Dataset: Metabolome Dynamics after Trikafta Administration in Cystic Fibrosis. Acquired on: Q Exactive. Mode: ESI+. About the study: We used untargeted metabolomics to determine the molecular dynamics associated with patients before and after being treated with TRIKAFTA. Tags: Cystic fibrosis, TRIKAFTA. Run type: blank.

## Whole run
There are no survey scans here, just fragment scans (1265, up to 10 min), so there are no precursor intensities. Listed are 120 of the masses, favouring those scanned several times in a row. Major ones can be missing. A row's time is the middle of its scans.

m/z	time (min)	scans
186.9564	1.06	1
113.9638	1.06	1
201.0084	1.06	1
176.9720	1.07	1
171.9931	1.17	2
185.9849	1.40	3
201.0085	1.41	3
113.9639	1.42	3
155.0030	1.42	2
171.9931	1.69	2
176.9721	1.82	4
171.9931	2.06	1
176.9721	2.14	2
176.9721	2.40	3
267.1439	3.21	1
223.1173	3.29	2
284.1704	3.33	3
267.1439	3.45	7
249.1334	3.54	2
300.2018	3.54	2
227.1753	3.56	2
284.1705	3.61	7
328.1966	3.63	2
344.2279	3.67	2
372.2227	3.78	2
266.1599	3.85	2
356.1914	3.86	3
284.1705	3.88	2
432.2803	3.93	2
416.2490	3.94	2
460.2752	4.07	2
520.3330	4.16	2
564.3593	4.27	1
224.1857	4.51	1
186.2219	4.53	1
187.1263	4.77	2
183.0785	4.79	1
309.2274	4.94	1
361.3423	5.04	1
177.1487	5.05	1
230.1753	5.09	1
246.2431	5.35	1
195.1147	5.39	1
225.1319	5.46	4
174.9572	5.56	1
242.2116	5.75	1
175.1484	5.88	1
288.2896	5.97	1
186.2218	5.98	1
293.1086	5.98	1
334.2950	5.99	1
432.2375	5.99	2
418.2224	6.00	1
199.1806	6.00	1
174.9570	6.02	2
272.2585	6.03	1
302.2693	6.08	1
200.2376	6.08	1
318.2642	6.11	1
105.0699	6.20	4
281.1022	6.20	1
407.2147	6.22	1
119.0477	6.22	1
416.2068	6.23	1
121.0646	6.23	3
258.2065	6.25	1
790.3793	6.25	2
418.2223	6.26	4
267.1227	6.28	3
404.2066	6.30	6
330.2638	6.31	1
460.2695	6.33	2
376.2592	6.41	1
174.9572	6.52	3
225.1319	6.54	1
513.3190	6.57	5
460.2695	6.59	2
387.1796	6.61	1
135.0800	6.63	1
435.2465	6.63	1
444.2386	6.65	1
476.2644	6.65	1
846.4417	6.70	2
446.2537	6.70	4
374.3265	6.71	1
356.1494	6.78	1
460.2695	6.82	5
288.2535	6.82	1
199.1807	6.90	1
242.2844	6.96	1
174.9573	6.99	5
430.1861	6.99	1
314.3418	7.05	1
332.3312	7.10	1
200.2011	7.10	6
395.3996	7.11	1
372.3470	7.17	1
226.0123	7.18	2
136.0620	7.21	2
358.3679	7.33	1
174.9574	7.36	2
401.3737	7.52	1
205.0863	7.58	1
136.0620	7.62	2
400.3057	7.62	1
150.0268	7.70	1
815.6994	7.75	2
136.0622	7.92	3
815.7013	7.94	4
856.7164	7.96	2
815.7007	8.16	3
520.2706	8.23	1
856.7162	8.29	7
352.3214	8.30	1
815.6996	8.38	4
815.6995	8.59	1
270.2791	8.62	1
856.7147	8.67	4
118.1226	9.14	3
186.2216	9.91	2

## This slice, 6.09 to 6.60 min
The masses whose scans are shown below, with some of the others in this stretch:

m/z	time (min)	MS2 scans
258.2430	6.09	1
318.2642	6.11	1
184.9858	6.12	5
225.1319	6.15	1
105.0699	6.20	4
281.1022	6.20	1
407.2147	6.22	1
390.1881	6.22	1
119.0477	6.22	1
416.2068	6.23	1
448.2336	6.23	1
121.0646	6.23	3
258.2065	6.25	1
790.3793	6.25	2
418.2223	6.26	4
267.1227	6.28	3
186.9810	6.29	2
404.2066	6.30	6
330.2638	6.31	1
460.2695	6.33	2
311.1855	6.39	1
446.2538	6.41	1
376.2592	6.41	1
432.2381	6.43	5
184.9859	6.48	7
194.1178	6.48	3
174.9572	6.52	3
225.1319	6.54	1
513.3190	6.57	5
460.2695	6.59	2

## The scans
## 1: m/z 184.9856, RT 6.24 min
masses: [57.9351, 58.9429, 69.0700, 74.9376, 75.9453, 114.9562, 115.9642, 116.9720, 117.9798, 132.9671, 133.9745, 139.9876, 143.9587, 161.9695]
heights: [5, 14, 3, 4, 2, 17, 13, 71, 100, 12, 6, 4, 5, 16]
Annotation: Reads as inorganic or metal-containing ion.

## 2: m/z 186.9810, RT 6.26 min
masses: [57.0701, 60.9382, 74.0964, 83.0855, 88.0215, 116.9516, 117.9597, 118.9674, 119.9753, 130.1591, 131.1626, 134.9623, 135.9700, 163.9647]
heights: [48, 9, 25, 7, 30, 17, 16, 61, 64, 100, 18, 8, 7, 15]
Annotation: Reads as inorganic or metal-containing ion. A better scan would help confirm this.

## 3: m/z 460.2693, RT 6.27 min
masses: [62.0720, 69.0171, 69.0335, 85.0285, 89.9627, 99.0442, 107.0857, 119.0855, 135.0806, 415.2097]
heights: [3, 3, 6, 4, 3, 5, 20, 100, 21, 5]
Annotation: Ion formula probably C26H38NO6+. A better scan would help confirm this.
Peak formulas, by exact mass: 135.0806 = C9H11O+; 119.0855 = C9H11+; 107.0857 = C8H11+; 99.0442 = C5H7O2+; 85.0285 = C4H5O2+; 69.0335 = C4H5O+

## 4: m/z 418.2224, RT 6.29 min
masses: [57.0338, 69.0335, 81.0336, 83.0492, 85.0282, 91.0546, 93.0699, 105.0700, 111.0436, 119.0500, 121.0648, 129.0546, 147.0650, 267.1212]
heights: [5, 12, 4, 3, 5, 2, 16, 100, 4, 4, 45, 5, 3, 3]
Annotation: Tentative formulas, best first: C23H32NO6+ 0.88. If C23H32NO6+: assigned ions: 129.0546 C6H9O3+, 121.0648 C8H9O+, 119.0500 C8H7O+, 105.0700 C8H9+, 93.0699 C7H9+, 85.0282 C4H5O2+, 81.0336 C5H5O+, 69.0335 C4H5O+, 57.0338 C3H5O+. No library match.

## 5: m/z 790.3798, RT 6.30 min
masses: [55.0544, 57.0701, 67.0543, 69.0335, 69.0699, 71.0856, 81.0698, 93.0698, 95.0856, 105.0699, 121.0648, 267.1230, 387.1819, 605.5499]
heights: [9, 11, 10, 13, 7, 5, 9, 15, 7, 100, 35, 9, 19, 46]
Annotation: Ion formula probably C44H56NO12+. This ion alone may not settle the call.
Peak formulas, by exact mass: 387.1819 = C25H25NO3+•; 267.1230 = C14H19O5+; 121.0648 = C8H9O+; 105.0699 = C8H9+; 95.0856 = C7H11+; 93.0698 = C7H9+; 81.0698 = C6H9+; 71.0856 = C5H11+; 69.0699 = C5H9+; 69.0335 = C4H5O+; 67.0543 = C5H7+; 57.0701 = C4H9+; 55.0544 = C4H7+

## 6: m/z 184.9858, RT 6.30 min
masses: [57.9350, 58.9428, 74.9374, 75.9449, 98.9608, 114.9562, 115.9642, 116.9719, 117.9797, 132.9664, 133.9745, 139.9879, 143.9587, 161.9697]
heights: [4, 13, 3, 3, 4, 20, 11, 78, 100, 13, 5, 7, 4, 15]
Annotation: Reads as inorganic or metal-containing ion.

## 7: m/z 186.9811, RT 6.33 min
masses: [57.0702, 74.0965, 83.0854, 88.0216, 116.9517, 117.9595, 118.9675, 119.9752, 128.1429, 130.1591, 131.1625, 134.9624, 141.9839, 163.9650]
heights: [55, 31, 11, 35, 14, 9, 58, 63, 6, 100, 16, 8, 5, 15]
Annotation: Reads as inorganic or metal-containing ion. A better scan would help confirm this.

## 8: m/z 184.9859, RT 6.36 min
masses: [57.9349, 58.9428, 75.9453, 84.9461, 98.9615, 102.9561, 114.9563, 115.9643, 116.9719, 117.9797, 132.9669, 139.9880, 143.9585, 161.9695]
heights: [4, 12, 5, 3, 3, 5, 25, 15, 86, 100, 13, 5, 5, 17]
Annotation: Reads as inorganic or metal-containing ion.

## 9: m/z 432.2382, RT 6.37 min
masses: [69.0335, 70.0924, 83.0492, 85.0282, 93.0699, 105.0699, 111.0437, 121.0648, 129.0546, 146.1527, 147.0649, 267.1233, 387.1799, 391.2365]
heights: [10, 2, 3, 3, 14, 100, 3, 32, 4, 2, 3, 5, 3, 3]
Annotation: Ion formula probably C24H34NO6+.
Peak formulas, by exact mass: 267.1233 = C14H19O5+ (loss of C10H15NO); 129.0546 = C6H9O3+; 121.0648 = C8H9O+; 105.0699 = C8H9+; 93.0699 = C7H9+; 69.0335 = C4H5O+

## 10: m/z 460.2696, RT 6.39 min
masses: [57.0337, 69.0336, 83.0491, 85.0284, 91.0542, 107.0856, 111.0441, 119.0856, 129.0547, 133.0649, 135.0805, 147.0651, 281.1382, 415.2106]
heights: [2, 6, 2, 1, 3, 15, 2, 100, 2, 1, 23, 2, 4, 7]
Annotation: Ion formula probably C26H38NO6+. A better scan would help confirm this.
Peak formulas, by exact mass: 415.2106 = C24H31O6+ (loss of C2H7N); 135.0805 = C9H11O+; 119.0856 = C9H11+; 107.0856 = C8H11+; 69.0336 = C4H5O+

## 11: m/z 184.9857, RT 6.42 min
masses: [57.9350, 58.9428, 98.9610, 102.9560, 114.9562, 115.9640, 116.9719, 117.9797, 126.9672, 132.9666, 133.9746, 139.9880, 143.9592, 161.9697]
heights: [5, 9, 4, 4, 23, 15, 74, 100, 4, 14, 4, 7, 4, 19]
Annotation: Reads as inorganic or metal-containing ion.

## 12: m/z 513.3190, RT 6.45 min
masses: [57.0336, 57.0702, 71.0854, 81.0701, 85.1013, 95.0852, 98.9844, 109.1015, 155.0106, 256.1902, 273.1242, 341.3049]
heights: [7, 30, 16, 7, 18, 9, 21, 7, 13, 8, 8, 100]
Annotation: Probably LPG 18:0, C24H49O9P, as [M+H]+.
Peak formulas, by exact mass: 341.3049 = C21H41O3+ (loss of C3H9O6P); 273.1242 = C13H22O4P+; 155.0106 = C3H8O5P+; 109.1015 = C8H13+; 98.9844 = H4O4P+; 95.0852 = C7H11+; 85.1013 = C6H13+; 81.0701 = C6H9+; 71.0854 = C5H11+; 57.0702 = C4H9+; 57.0336 = C3H5O+

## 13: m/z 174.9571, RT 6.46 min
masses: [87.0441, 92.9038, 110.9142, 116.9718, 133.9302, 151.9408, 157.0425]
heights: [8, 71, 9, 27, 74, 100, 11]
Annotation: Reads as inorganic or metal-containing ion.

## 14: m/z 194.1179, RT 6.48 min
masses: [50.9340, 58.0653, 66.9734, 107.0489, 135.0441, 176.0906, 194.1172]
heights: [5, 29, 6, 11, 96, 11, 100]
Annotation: Tentatively (4-carboxyphenyl)methyl-trimethylazanium, C[N+](C)(C)Cc1ccc(C(=O)O)cc1 (C11H16NO2, [M]+).
Ranked candidates for C11H16NO2 [M]+: (4-carboxyphenyl)methyl-trimethylazanium, C[N+](C)(C)Cc1ccc(C(=O)O)cc1, p=57%; (3-carboxyphenyl)methyl-trimethylazanium, C[N+](C)(C)Cc1cccc(C(=O)O)c1, p=6%; other, p=37%
Peak formulas, by exact mass: 194.1172 = precursor; 135.0441 = C8H7O2+ (loss of C3H9N); 107.0489 = C7H7O+ (loss of C4H9NO); 58.0653 = C3H8N+ (loss of C8H8O2)

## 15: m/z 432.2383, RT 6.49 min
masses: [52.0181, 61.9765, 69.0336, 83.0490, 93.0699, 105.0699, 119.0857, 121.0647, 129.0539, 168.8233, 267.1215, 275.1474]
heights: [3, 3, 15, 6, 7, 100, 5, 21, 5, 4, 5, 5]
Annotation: Ion formula probably C24H34NO6+.
Peak formulas, by exact mass: 129.0539 = C6H9O3+; 121.0647 = C8H9O+; 119.0857 = C9H11+; 105.0699 = C8H9+; 93.0699 = C7H9+; 83.0490 = C5H7O+; 69.0336 = C4H5O+

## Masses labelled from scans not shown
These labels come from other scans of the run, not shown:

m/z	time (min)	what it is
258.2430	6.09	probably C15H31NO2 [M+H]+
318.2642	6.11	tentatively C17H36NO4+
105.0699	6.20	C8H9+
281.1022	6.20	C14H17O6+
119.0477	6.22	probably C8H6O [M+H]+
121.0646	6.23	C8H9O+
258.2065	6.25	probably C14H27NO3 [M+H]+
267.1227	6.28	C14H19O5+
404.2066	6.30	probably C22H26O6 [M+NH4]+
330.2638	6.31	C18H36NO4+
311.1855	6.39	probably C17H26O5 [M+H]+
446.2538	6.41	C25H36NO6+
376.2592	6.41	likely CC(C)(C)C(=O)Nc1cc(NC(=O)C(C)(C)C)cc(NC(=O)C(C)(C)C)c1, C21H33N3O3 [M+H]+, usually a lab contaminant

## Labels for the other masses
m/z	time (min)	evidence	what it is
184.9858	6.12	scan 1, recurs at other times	probably an inorganic or metal-containing ion (perhaps background, or a peak's tail)
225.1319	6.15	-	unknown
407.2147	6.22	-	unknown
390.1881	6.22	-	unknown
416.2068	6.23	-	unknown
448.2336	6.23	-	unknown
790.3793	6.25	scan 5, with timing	probably [2M+NH4]+ of the molecule that gives 404.2066 (C22H26O6)
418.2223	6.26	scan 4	unknown
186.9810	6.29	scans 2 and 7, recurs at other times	probably an inorganic or metal-containing ion (perhaps background, or a peak's tail)
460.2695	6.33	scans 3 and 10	tentatively C26H38NO6+
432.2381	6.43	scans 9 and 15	tentatively C24H34NO6+
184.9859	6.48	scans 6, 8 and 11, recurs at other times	probably an inorganic or metal-containing ion (perhaps background, or a peak's tail)
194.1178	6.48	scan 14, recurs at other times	tentatively (4-carboxyphenyl)methyl-trimethylazanium, C11H16NO2 [M]+, usually a lab contaminant (perhaps background, or a peak's tail)
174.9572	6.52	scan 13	probably an inorganic or metal-containing ion
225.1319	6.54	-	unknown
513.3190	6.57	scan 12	likely LPG 18:0, C24H49O9P [M+H]+
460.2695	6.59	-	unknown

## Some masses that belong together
- At 6.30 min, 2 masses probably come from one molecule, C22H26O6: 404.2066 [M+NH4]+ and 790.3793 [2M+NH4]+.